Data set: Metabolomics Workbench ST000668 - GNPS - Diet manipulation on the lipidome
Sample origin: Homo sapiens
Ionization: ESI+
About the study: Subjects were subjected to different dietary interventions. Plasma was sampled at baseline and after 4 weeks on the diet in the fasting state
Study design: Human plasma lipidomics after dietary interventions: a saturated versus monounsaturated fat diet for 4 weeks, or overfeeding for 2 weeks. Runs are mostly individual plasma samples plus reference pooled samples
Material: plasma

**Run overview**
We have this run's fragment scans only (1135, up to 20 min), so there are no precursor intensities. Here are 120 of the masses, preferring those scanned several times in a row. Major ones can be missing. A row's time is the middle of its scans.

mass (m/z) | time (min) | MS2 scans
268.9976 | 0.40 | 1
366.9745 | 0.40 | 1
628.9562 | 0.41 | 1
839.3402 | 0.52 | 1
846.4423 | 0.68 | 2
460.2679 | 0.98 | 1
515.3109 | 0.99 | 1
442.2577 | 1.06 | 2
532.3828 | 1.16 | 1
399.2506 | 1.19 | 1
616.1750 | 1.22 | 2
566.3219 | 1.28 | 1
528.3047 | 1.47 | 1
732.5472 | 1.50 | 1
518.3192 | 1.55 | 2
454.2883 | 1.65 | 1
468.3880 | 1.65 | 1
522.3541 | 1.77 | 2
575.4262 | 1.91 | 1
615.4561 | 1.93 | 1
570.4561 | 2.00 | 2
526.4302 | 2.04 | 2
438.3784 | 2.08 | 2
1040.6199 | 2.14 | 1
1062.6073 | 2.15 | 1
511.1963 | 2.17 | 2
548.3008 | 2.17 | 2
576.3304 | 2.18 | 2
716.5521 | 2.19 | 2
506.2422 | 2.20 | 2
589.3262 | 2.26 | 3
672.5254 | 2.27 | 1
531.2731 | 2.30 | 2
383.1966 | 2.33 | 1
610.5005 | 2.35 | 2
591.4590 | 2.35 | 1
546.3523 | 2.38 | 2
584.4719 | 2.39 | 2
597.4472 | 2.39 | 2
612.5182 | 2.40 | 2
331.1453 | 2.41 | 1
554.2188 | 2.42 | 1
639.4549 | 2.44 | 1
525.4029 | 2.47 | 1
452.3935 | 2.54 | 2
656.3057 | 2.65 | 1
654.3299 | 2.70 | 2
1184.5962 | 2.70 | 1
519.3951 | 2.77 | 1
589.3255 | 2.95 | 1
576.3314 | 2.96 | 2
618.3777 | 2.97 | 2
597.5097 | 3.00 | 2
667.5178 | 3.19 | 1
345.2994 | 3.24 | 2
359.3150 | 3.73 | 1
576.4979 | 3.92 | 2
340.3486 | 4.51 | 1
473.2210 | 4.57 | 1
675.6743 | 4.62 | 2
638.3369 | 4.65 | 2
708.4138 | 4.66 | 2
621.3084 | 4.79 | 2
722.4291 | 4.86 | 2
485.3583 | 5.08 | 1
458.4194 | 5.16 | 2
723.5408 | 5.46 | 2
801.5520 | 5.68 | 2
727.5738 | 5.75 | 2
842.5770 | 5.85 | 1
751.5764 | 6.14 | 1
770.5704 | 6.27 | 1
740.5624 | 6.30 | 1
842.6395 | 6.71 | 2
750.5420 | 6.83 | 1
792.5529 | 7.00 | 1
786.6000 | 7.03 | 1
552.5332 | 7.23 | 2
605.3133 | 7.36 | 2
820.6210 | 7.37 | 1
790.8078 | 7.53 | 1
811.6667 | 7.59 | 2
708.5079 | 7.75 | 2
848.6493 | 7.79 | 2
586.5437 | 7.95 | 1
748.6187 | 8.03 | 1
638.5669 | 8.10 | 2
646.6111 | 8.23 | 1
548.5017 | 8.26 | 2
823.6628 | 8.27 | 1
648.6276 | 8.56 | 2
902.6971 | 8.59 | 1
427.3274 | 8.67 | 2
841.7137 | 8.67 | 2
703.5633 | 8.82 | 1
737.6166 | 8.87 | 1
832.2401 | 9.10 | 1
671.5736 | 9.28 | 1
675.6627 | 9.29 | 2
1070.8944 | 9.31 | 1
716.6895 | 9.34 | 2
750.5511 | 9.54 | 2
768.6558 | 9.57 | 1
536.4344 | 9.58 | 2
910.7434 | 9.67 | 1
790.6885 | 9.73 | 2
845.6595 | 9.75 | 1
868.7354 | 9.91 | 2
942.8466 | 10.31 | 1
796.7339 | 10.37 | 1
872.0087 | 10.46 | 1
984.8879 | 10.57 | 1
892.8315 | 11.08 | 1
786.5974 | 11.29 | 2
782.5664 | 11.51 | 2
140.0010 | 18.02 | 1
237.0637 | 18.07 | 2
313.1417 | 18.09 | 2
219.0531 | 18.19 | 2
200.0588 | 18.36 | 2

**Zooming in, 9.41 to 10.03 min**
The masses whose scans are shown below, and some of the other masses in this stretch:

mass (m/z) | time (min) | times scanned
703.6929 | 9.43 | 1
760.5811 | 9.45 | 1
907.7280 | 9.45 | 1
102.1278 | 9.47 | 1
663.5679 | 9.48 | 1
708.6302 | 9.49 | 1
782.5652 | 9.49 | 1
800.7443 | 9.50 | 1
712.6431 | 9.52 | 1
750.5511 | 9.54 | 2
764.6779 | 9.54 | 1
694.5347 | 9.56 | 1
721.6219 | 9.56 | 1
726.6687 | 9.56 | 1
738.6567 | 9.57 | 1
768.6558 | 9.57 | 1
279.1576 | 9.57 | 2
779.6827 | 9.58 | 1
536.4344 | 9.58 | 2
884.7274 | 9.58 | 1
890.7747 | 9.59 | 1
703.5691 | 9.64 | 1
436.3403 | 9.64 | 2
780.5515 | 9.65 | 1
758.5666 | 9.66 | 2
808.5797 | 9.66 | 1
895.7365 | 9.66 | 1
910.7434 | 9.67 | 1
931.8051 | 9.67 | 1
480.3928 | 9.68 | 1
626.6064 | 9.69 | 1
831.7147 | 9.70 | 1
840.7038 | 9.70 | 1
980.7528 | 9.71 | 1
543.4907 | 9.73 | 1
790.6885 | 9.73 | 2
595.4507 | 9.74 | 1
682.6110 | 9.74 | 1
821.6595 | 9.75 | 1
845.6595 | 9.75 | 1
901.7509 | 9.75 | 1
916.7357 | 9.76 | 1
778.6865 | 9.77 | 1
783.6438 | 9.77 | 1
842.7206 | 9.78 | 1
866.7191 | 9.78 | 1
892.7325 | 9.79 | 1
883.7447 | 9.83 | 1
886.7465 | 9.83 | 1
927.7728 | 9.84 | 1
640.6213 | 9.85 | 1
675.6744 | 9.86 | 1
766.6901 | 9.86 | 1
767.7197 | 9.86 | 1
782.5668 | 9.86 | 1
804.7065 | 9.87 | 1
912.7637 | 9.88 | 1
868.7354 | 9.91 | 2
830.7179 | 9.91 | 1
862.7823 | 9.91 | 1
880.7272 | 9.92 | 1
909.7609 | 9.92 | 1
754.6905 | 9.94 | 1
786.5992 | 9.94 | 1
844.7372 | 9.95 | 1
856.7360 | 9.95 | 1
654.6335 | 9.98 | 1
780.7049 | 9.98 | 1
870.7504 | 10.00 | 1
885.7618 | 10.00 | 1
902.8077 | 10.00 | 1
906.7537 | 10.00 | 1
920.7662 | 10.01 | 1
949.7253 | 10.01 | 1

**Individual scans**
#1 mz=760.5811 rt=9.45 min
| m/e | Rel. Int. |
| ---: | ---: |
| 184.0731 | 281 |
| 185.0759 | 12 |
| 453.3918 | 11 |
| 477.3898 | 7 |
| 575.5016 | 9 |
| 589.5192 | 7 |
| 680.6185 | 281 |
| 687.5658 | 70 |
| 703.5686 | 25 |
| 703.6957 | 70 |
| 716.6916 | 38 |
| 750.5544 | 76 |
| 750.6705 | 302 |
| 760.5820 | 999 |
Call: Fragments are those of a phosphatidylcholine. Mass fits PC 34:1, C42H82NO8P, as [M+H]+. Sum composition; the individual chains are not resolved.
Fragment ions:
- m/z 184.0731 C5H15NO4P+
- m/z 680.6185 C42H82NO5+ loss of HPO3
- m/z 687.5658 C40H80O6P+ loss of C2H3NO2
- m/z 760.5820 C42H83NO8P+ (precursor)

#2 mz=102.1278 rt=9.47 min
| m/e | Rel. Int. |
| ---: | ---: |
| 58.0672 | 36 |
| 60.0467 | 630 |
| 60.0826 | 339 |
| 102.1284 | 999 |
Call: Tentative composition C6H16N+.

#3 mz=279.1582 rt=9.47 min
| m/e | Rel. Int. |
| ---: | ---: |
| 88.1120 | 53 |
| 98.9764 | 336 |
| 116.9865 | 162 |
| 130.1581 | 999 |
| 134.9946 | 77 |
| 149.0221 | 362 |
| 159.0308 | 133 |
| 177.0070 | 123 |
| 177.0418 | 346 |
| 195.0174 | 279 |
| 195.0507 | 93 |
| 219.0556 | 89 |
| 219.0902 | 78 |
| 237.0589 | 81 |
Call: Tentative composition C16H23O4+. Much of the strong signal is not assigned to this ion.

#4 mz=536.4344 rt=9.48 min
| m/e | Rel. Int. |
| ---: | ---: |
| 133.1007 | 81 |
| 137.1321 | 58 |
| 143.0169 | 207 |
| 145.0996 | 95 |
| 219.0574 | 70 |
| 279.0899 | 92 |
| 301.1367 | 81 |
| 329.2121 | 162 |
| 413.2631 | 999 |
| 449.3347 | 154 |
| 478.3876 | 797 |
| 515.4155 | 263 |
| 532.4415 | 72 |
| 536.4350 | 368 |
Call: Fragments with one fitting formula: 137.1321 C10H17+, 133.1007 C10H13+.

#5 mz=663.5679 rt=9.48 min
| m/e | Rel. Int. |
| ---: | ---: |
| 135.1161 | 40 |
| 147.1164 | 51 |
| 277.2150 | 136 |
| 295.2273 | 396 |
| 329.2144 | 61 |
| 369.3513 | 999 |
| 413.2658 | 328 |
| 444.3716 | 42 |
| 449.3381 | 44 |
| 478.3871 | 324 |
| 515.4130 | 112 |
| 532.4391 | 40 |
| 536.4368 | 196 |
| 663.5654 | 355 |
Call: Ion C45H75O3+, likely [M+H]+ of C45H74O3; structure open.
Fragment ions:
- m/z 135.1161 C10H15+
- m/z 147.1164 C11H15+
- m/z 277.2150 C18H29O2+
- m/z 295.2273 C18H31O3+
- m/z 369.3513 C27H45+
- m/z 449.3381 C31H45O2+
- m/z 663.5654 C45H75O3+ (precursor)

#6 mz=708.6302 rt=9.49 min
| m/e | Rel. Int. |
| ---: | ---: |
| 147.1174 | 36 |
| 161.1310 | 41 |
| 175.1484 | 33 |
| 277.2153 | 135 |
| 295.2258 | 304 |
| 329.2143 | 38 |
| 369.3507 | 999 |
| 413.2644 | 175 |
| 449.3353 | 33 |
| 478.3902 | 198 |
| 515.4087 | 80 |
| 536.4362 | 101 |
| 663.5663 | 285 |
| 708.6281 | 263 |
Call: [M+NH4]+ of C47H78O3; a weak lead is CCCCCc1oc(CCCCCCCCC(=O)OC2CCC3(C)C(=CCC4C3CCC3(C)C(C(C)CCCC(C)C)CCC43)C2)c(C)c1C or something close to it. Likely class: Steroids and steroid derivatives.
Ranked candidates for C47H78O3 [M+NH4]+:
- CCCCCc1oc(CCCCCCCCC(=O)OC2CCC3(C)C(=CCC4C3CCC3(C)C(C(C)CCCC(C)C)CCC43)C2)c(C)c1C, p=6%
- CCCCCCc1cc(C)c(CCCCCCCCC(=O)OC2CCC3(C)C(=CCC4C3CCC3(C)C(C(C)CCCC(C)C)CCC43)C2)o1, p=6%
- CCCc1oc(CCCCCCCCCCC(=O)OC2CCC3(C)C(=CCC4C3CCC3(C)C(C(C)CCCC(C)C)CCC43)C2)c(C)c1C, p=4%
- none of these, p=84%
Fragment ions:
- m/z 277.2153 C18H29O2+
- m/z 295.2258 C18H31O3+
- m/z 369.3507 C27H45+
- m/z 663.5663 C45H75O3+ loss of C2H7N
- m/z 708.6281 C47H82NO3+ (precursor)

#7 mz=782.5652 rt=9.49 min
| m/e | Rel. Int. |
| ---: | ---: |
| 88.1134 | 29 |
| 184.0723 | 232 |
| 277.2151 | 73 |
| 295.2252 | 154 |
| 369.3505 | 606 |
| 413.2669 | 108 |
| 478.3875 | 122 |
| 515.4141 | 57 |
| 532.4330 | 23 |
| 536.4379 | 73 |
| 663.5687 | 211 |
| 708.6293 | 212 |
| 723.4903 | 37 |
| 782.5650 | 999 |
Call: Appears at about the same time as scan 1, and the two masses fit one molecule, C42H82NO8P, as [M+H]+ there and [M+Na]+ here. A weak lead: PC 34:1, C42H82NO8P, [M+Na]+. This ion alone may not settle the call.
Fragment ions:
- m/z 663.5687 C38H80O6P+
- m/z 723.4903 C39H73NaO8P+ loss of C3H9N
- m/z 782.5650 C42H82NNaO8P+ (precursor)

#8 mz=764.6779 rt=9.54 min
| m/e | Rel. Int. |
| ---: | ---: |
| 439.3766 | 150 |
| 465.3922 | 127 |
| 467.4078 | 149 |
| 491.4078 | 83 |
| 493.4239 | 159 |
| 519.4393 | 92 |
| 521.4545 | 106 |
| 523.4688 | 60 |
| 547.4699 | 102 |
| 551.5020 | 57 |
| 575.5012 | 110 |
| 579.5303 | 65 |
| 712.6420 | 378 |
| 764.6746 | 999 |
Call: Tentative composition C47H90NO6+.
Fragment ions:
- m/z 439.3766 C27H51O4+
- m/z 465.3922 C29H53O4+
- m/z 467.4078 C29H55O4+
- m/z 491.4078 C31H55O4+
- m/z 493.4239 C31H57O4+
- m/z 519.4393 C33H59O4+
- m/z 521.4545 C33H61O4+
- m/z 523.4688 C33H63O4+
- m/z 547.4699 C35H63O4+
- m/z 551.5020 C35H67O4+
- m/z 575.5012 C37H67O4+
- m/z 579.5303 C37H71O4+
- m/z 712.6420 C43H86NO6+ loss of C4H4
- m/z 764.6746 C47H90NO6+ (precursor)

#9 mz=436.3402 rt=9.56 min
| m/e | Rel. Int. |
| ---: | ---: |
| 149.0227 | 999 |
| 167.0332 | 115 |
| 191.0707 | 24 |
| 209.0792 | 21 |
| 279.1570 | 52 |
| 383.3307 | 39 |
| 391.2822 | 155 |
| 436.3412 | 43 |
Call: Ion C26H46NO4+, likely [M+NH4]+ of C26H42O4; structure open. Likely class: Benzene and substituted derivatives. A better scan would help confirm this.
Ranked candidates for C26H42O4 [M+NH4]+:
- Dinonyl phthalate, CCCCCCCCCOC(=O)c1ccccc1C(=O)OCCCCCCCCC, p=9%
- Octyl decyl phthalate, CCCCCCCCCCOC(=O)c1ccccc1C(=O)OCCCCCCCC, p=4%
- 1-O-heptyl 2-O-undecyl benzene-1,2-dicarboxylate, CCCCCCCCCCCOC(=O)c1ccccc1C(=O)OCCCCCCC, p=3%
- bis(2-ethylheptyl) benzene-1,2-dicarboxylate, CCCCCC(CC)COC(=O)c1ccccc1C(=O)OCC(CC)CCCCC, p=3%
- none of these, p=81%
Fragment ions:
- m/z 149.0227 C8H5O3+
- m/z 167.0332 C8H7O4+
- m/z 279.1570 C16H23O4+
- m/z 391.2822 C24H39O4+ loss of C2H7N
- m/z 436.3412 C26H46NO4+ (precursor)

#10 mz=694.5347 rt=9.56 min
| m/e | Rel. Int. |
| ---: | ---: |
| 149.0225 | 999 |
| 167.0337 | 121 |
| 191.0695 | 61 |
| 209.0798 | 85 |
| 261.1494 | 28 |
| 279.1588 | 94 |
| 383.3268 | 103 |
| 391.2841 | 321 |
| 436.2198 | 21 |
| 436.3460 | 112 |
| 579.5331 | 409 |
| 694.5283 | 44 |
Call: The ion is C37H77NO8P+. Likely class: Glycerophospholipids.
Fragment ions:
- m/z 149.0225 C8H5O3+
- m/z 167.0337 C8H7O4+
- m/z 191.0695 C11H11O3+
- m/z 209.0798 C11H13O4+
- m/z 279.1588 C16H23O4+

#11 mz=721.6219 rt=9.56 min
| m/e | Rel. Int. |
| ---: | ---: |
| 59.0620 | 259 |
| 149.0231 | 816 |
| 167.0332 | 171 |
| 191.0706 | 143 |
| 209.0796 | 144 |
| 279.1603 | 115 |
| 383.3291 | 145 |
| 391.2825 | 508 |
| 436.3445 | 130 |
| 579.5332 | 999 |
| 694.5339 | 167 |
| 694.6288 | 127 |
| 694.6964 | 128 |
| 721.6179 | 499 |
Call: Ranked ion formulas (unconfirmed): C40H86N2O6P+ 0.11; C45H86O4P+ 0.10.

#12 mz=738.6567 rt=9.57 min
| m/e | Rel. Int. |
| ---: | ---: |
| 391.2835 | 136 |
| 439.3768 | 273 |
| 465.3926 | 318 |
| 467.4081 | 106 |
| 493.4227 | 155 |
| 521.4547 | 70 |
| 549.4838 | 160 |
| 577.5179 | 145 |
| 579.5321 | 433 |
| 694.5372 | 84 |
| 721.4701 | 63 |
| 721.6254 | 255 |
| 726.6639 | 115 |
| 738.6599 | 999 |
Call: The ion is C45H88NO6+.
Fragment ions:
- m/z 391.2835 C24H39O4+
- m/z 439.3768 C27H51O4+
- m/z 465.3926 C29H53O4+
- m/z 467.4081 C29H55O4+
- m/z 493.4227 C31H57O4+
- m/z 521.4547 C33H61O4+
- m/z 549.4838 C35H65O4+
- m/z 577.5179 C37H69O4+
- m/z 579.5321 C37H71O4+
- m/z 738.6599 C45H88NO6+ (precursor)

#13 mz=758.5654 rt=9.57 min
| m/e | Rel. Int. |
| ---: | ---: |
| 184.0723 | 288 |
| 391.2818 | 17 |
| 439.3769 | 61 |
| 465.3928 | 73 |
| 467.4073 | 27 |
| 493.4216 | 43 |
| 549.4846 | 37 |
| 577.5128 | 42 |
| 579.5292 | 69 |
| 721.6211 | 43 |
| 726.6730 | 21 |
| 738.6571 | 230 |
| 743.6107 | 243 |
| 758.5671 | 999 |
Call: PC 34:2, C42H80NO8P, [M+H]+; phosphatidylcholine by its class-specific fragments. Sum composition; the individual chains are not resolved.
Fragment ions:
- m/z 184.0723 C5H15NO4P+
- m/z 391.2818 C24H39O4+
- m/z 439.3769 C27H51O4+
- m/z 465.3928 C29H53O4+
- m/z 467.4073 C29H55O4+
- m/z 493.4216 C31H57O4+
- m/z 549.4846 C35H65O4+
- m/z 758.5671 C42H81NO8P+ (precursor)

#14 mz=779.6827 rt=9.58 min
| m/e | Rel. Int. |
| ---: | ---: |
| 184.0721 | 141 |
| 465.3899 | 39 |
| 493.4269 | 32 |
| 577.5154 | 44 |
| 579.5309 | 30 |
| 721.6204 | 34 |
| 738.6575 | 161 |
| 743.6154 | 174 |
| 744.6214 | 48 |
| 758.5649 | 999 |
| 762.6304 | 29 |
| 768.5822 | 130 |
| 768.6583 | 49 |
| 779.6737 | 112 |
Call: Tentative composition C47H91N2O6+. This ion alone may not settle the call. Much of the strong signal is not assigned to this ion.

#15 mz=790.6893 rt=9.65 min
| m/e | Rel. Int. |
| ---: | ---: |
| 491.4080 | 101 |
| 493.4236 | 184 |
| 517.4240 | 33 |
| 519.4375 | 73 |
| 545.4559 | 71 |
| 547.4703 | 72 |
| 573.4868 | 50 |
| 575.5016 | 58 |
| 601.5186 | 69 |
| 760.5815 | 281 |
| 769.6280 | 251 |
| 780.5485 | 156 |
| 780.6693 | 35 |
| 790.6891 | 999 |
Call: Lipid: TG 46:3 (C49H88O6, [M+NH4]+).
Fragment ions:
- m/z 491.4080 C31H55O4+
- m/z 493.4236 C31H57O4+
- m/z 517.4240 C33H57O4+
- m/z 519.4375 C33H59O4+
- m/z 545.4559 C35H61O4+
- m/z 547.4703 C35H63O4+
- m/z 573.4868 C37H65O4+
- m/z 575.5016 C37H67O4+
- m/z 601.5186 C39H69O4+
- m/z 790.6891 C49H92NO6+ (precursor)

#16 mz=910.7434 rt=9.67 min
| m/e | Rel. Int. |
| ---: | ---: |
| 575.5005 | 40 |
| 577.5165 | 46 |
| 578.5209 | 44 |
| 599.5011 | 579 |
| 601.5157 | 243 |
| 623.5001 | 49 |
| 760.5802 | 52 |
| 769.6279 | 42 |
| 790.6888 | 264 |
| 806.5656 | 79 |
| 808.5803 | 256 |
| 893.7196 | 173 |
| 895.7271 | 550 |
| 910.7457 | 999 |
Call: The ion is C57H100NO7+. Likely class: Glycerolipids.
Fragment ions:
- m/z 575.5005 C37H67O4+
- m/z 577.5165 C37H69O4+
- m/z 599.5011 C39H67O4+
- m/z 601.5157 C39H69O4+
- m/z 623.5001 C41H67O4+
- m/z 769.6279 C49H85O6+
- m/z 893.7196 C57H97O7+ loss of NH3
- m/z 895.7271 C56H97NO7+•
- m/z 910.7457 C57H100NO7+ (precursor)

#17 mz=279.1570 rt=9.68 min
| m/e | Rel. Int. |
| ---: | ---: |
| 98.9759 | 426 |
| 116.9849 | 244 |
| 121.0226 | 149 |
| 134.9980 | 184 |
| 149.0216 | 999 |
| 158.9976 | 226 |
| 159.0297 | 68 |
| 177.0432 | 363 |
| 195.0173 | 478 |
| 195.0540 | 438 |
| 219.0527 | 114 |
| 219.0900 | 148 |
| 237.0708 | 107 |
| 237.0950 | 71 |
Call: The ion is C16H23O4+. Much of the strong signal is not assigned to this ion.

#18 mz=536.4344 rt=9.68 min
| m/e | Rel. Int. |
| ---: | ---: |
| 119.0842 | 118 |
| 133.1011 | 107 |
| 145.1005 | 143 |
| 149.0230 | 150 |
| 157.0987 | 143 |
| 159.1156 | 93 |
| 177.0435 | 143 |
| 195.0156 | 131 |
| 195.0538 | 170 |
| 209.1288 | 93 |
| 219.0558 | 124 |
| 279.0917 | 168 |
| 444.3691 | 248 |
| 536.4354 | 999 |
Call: Fragments with one fitting formula: 145.1005 C11H13+, 133.1011 C10H13+.

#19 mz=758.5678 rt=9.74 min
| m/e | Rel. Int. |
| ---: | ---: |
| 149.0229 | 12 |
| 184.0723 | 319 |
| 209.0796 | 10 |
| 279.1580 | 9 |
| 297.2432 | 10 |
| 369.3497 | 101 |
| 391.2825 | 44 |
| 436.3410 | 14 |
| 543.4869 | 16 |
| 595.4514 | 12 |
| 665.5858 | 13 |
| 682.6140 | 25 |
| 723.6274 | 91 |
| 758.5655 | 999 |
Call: Fragments are those of a phosphatidylcholine. Mass fits PC 34:2, C42H80NO8P, as [M+H]+.
Fragment ions:
- m/z 184.0723 C5H15NO4P+
- m/z 369.3497 C27H45+
- m/z 391.2825 C24H39O4+
- m/z 436.3410 C26H46NO4+
- m/z 543.4869 C33H68O3P+
- m/z 758.5655 C42H81NO8P+ (precursor)

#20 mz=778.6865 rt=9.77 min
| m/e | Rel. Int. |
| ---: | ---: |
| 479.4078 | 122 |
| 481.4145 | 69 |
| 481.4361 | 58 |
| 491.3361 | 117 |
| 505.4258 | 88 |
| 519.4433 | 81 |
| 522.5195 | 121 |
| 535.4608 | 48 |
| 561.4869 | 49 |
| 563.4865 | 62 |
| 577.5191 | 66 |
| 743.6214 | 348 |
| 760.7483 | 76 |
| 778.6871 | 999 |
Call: Level 3: TG 45:2 | C48H88O6 | [M+NH4]+.
Fragment ions:
- m/z 479.4078 C30H55O4+
- m/z 505.4258 C32H57O4+
- m/z 519.4433 C33H59O4+
- m/z 535.4608 C33H61NO4+•
- m/z 561.4869 C36H65O4+
- m/z 563.4865 C35H65NO4+•
- m/z 577.5191 C37H69O4+
- m/z 778.6871 C48H92NO6+ (precursor)

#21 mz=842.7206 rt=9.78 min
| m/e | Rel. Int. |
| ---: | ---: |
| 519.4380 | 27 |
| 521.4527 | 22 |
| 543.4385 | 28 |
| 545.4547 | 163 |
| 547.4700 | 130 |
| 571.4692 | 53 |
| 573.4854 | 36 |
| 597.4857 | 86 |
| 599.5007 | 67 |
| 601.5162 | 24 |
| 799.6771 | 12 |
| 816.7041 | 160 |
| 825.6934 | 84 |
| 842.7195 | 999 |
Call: The ion is C53H96NO6+. Likely class: Glycerolipids.
Fragment ions:
- m/z 519.4380 C33H59O4+
- m/z 521.4527 C33H61O4+
- m/z 543.4385 C35H59O4+
- m/z 545.4547 C35H61O4+
- m/z 547.4700 C35H63O4+
- m/z 571.4692 C37H63O4+
- m/z 573.4854 C37H65O4+
- m/z 597.4857 C39H65O4+
- m/z 599.5007 C39H67O4+
- m/z 601.5162 C39H69O4+
- m/z 799.6771 C51H91O6+ loss of C2H5N
- m/z 816.7041 C51H94NO6+ loss of C2H2
- m/z 825.6934 C53H93O6+ loss of NH3
- m/z 842.7195 C53H96NO6+ (precursor)

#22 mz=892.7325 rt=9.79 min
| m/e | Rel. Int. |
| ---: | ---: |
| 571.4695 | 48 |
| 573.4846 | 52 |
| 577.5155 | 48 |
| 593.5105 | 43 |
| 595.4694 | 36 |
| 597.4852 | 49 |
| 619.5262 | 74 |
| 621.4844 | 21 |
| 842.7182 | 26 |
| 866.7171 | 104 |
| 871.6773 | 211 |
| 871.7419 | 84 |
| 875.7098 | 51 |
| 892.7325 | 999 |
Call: The ion is C57H98NO6+. Likely class: Glycerolipids.
Fragment ions:
- m/z 571.4695 C37H63O4+
- m/z 573.4846 C37H65O4+
- m/z 577.5155 C37H69O4+
- m/z 593.5105 C37H69O5+
- m/z 595.4694 C39H63O4+
- m/z 597.4852 C39H65O4+
- m/z 619.5262 C39H71O5+
- m/z 621.4844 C41H65O4+
- m/z 842.7182 C53H96NO6+ loss of C4H2
- m/z 866.7171 C55H96NO6+ loss of C2H2
- m/z 875.7098 C57H95O6+ loss of NH3
- m/z 892.7325 C57H98NO6+ (precursor)

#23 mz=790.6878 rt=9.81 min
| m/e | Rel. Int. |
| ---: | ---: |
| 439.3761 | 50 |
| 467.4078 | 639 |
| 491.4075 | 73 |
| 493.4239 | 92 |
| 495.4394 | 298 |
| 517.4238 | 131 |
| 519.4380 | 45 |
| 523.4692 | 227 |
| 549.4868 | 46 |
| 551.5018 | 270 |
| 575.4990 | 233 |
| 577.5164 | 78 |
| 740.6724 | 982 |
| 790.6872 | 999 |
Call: The ion is C49H92NO6+. Likely class: Glycerolipids.
Fragment ions:
- m/z 439.3761 C27H51O4+
- m/z 467.4078 C29H55O4+
- m/z 491.4075 C31H55O4+
- m/z 493.4239 C31H57O4+
- m/z 495.4394 C31H59O4+
- m/z 517.4238 C33H57O4+
- m/z 519.4380 C33H59O4+
- m/z 523.4692 C33H63O4+
- m/z 549.4868 C35H65O4+
- m/z 551.5018 C35H67O4+
- m/z 575.4990 C37H67O4+
- m/z 577.5164 C37H69O4+
- m/z 740.6724 C45H90NO6+ loss of C4H2
- m/z 790.6872 C49H92NO6+ (precursor)

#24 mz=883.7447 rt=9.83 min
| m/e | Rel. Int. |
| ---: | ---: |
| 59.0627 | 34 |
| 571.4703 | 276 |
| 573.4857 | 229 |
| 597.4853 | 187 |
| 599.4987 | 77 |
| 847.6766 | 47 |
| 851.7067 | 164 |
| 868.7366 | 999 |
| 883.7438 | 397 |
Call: Tentative composition C55H99N2O6+. This ion alone may not settle the call.

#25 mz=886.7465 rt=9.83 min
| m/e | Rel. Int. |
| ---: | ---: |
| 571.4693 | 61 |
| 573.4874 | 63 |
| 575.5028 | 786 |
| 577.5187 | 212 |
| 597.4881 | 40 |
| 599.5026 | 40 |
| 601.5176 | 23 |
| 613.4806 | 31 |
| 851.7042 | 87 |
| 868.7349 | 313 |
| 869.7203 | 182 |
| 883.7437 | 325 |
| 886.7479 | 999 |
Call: The ion is C55H100NO7+. Likely class: Glycerolipids.
Fragment ions:
- m/z 571.4693 C37H63O4+
- m/z 573.4874 C37H65O4+
- m/z 575.5028 C37H67O4+
- m/z 577.5187 C37H69O4+
- m/z 597.4881 C39H65O4+
- m/z 599.5026 C39H67O4+
- m/z 868.7349 C55H98NO6+ loss of H2O
- m/z 869.7203 C55H97O7+ loss of NH3
- m/z 886.7479 C55H100NO7+ (precursor)

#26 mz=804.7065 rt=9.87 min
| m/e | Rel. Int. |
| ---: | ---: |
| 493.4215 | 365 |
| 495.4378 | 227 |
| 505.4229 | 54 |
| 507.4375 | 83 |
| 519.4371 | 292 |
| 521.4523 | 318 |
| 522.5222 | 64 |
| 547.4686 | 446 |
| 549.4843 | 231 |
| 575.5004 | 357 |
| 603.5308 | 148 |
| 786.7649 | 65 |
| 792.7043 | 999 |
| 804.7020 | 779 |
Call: The ion is C50H94NO6+. Likely class: Glycerolipids.
Fragment ions:
- m/z 493.4215 C31H57O4+
- m/z 495.4378 C31H59O4+
- m/z 505.4229 C32H57O4+
- m/z 507.4375 C32H59O4+
- m/z 519.4371 C33H59O4+
- m/z 521.4523 C33H61O4+
- m/z 522.5222 C34H68NO2+
- m/z 547.4686 C35H63O4+
- m/z 549.4843 C35H65O4+
- m/z 575.5004 C37H67O4+
- m/z 603.5308 C39H71O4+
- m/z 804.7020 C50H94NO6+ (precursor)

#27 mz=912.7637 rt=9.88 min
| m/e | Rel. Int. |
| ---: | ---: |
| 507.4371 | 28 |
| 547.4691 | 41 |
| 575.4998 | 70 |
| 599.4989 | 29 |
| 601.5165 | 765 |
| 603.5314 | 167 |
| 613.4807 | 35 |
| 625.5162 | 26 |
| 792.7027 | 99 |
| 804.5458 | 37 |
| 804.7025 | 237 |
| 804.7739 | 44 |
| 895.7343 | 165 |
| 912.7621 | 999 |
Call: The ion is C57H102NO7+. Likely class: Glycerolipids.
Fragment ions:
- m/z 547.4691 C35H63O4+
- m/z 575.4998 C37H67O4+
- m/z 601.5165 C39H69O4+
- m/z 603.5314 C39H71O4+
- m/z 613.4807 C39H65O5+
- m/z 804.7025 C50H94NO6+
- m/z 895.7343 C57H99O7+ loss of NH3
- m/z 912.7621 C57H102NO7+ (precursor)

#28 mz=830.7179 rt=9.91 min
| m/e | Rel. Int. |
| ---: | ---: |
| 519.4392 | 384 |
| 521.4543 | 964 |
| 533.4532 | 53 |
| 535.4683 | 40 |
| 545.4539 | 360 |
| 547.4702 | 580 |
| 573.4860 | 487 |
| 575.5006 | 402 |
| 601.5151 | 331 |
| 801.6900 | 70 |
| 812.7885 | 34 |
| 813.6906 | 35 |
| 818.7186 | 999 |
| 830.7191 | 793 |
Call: The ion is C52H96NO6+. Likely class: Glycerolipids.
Fragment ions:
- m/z 519.4392 C33H59O4+
- m/z 521.4543 C33H61O4+
- m/z 533.4532 C34H61O4+
- m/z 545.4539 C35H61O4+
- m/z 547.4702 C35H63O4+
- m/z 573.4860 C37H65O4+
- m/z 575.5006 C37H67O4+
- m/z 601.5151 C39H69O4+
- m/z 830.7191 C52H96NO6+ (precursor)

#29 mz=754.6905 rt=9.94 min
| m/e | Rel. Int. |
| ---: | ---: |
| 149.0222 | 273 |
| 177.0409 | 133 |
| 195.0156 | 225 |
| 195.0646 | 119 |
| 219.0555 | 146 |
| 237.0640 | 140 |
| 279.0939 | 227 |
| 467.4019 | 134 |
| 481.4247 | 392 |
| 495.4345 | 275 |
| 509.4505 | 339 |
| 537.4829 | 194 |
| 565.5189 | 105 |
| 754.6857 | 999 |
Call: Tentative composition C46H92NO6+.

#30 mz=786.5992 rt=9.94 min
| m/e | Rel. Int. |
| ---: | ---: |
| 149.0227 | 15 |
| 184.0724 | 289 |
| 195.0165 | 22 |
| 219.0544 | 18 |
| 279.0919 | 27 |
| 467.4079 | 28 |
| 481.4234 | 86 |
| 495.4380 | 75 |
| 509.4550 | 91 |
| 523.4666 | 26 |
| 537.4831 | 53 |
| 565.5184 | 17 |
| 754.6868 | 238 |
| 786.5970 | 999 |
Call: phosphatidylcholine; PC 36:2; C44H84NO8P; [M+H]+.
Fragment ions:
- m/z 149.0227 C8H5O3+
- m/z 184.0724 C5H15NO4P+
- m/z 467.4079 C29H55O4+
- m/z 481.4234 C30H57O4+
- m/z 495.4380 C31H59O4+
- m/z 509.4550 C32H61O4+
- m/z 565.5184 C36H69O4+
- m/z 786.5970 C44H85NO8P+ (precursor)

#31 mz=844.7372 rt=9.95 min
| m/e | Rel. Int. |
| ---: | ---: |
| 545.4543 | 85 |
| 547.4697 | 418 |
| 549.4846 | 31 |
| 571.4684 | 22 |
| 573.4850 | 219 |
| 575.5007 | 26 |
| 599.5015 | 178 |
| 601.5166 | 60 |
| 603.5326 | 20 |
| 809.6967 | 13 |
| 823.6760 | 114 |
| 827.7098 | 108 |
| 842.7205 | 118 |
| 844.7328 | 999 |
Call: The ion is C53H98NO6+. Likely class: Glycerolipids.
Fragment ions:
- m/z 545.4543 C35H61O4+
- m/z 547.4697 C35H63O4+
- m/z 549.4846 C35H65O4+
- m/z 571.4684 C37H63O4+
- m/z 573.4850 C37H65O4+
- m/z 575.5007 C37H67O4+
- m/z 599.5015 C39H67O4+
- m/z 601.5166 C39H69O4+
- m/z 603.5326 C39H71O4+
- m/z 827.7098 C53H95O6+ loss of NH3
- m/z 844.7328 C53H98NO6+ (precursor)

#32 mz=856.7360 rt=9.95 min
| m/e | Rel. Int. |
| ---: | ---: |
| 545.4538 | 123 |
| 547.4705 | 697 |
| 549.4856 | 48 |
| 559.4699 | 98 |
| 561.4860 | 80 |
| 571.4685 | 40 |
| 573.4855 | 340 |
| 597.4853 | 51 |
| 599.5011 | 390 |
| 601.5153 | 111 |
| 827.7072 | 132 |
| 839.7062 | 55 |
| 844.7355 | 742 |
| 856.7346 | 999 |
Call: The ion is C54H98NO6+. Likely class: Glycerolipids.
Fragment ions:
- m/z 545.4538 C35H61O4+
- m/z 547.4705 C35H63O4+
- m/z 549.4856 C35H65O4+
- m/z 559.4699 C36H63O4+
- m/z 561.4860 C36H65O4+
- m/z 571.4685 C37H63O4+
- m/z 573.4855 C37H65O4+
- m/z 597.4853 C39H65O4+
- m/z 599.5011 C39H67O4+
- m/z 601.5153 C39H69O4+
- m/z 827.7072 C53H95O6+ loss of CH3N
- m/z 839.7062 C54H95O6+ loss of NH3
- m/z 856.7346 C54H98NO6+ (precursor)

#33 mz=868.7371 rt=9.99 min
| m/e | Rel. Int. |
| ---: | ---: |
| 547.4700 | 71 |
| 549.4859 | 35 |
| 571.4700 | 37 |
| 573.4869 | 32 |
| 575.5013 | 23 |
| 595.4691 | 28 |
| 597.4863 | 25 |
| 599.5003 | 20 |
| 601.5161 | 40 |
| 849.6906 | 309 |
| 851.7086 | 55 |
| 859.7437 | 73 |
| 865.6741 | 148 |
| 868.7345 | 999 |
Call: The ion is C55H98NO6+.

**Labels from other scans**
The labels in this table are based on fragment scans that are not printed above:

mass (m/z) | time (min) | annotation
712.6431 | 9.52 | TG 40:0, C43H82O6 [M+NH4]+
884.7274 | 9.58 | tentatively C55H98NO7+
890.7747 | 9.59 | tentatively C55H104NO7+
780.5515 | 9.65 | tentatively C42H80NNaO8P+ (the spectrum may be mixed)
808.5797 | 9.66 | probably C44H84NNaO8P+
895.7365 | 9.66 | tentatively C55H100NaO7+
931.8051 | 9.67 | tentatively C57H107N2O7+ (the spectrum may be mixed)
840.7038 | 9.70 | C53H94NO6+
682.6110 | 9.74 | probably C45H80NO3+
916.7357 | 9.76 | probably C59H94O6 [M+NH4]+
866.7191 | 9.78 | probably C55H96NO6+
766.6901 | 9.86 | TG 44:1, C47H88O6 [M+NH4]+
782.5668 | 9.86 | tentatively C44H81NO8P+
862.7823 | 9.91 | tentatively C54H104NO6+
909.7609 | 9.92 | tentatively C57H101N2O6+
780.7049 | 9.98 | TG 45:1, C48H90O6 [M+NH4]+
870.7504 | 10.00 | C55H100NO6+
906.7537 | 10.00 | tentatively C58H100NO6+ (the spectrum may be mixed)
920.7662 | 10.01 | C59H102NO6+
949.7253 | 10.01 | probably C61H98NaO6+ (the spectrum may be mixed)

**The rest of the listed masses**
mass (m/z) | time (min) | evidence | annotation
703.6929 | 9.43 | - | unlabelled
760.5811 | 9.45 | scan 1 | PC 34:1, C42H82NO8P [M+H]+
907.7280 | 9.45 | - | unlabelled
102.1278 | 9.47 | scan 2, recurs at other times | tentatively C6H16N+ (perhaps background, or a peak's tail)
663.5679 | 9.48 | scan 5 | probably C45H74O3 [M+H]+
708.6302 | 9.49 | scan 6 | tentatively CCCCCc1oc(CCCCCCCCC(=O)OC2CCC3(C)C(=CCC4C3CCC3(C)C(C(C)CCCC(C)C)CCC43)C2)c(C)c1C or an isomer, C47H78O3 [M+NH4]+
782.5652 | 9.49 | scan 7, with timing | probably [M+Na]+ of the molecule that gives 760.5811 (PC 34:1)
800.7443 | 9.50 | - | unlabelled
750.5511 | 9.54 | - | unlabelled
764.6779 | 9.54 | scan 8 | tentatively C47H90NO6+
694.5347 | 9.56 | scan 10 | C37H77NO8P+
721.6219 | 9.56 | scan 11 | unlabelled
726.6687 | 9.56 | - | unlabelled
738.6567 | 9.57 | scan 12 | C45H88NO6+
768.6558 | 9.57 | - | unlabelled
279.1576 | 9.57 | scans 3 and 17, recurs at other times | tentatively C16H23O4+ (the spectrum may be mixed) (perhaps background, or a peak's tail)
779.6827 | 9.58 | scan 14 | tentatively C47H91N2O6+ (the spectrum may be mixed)
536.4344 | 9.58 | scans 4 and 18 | unlabelled
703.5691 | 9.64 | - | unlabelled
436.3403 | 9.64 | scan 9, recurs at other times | probably C26H42O4 [M+NH4]+ (perhaps background, or a peak's tail)
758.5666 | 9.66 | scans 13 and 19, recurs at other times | PC 34:2, C42H80NO8P [M+H]+ (perhaps background, or a peak's tail)
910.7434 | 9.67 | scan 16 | C57H100NO7+
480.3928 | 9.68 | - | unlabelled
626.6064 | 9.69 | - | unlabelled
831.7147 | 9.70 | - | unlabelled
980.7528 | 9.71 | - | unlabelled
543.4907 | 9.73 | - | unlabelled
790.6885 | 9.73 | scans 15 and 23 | TG 46:3, C49H88O6 [M+NH4]+
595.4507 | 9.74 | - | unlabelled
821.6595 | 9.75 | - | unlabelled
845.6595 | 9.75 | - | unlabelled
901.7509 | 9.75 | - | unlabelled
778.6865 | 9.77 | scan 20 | TG 45:2, C48H88O6 [M+NH4]+
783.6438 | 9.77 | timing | probably [M+Na]+ of the molecule that gives 778.6865 (TG 45:2)
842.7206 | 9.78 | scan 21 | C53H96NO6+
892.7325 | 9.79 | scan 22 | C57H98NO6+
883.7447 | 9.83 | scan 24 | tentatively C55H99N2O6+
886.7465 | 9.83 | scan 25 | C55H100NO7+
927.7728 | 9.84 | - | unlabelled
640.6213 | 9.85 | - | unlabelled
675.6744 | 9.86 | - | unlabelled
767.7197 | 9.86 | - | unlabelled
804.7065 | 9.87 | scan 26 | C50H94NO6+
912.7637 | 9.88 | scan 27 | C57H102NO7+
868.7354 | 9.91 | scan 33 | probably C55H98NO6+
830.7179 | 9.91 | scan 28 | C52H96NO6+
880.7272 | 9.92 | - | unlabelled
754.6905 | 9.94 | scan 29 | tentatively C46H92NO6+
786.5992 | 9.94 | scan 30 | PC 36:2, C44H84NO8P [M+H]+
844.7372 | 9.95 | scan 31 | C53H98NO6+
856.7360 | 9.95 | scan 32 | C54H98NO6+
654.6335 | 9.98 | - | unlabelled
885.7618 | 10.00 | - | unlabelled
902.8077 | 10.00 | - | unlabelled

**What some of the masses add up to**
- At 9.45 min, 2 masses probably come from one molecule, PC 34:1 (C42H82NO8P): 760.5811 [M+H]+ and 782.5652 [M+Na]+.
- At 9.77 min, 2 masses probably come from one molecule, TG 45:2 (C48H88O6): 778.6865 [M+NH4]+ and 783.6438 [M+Na]+.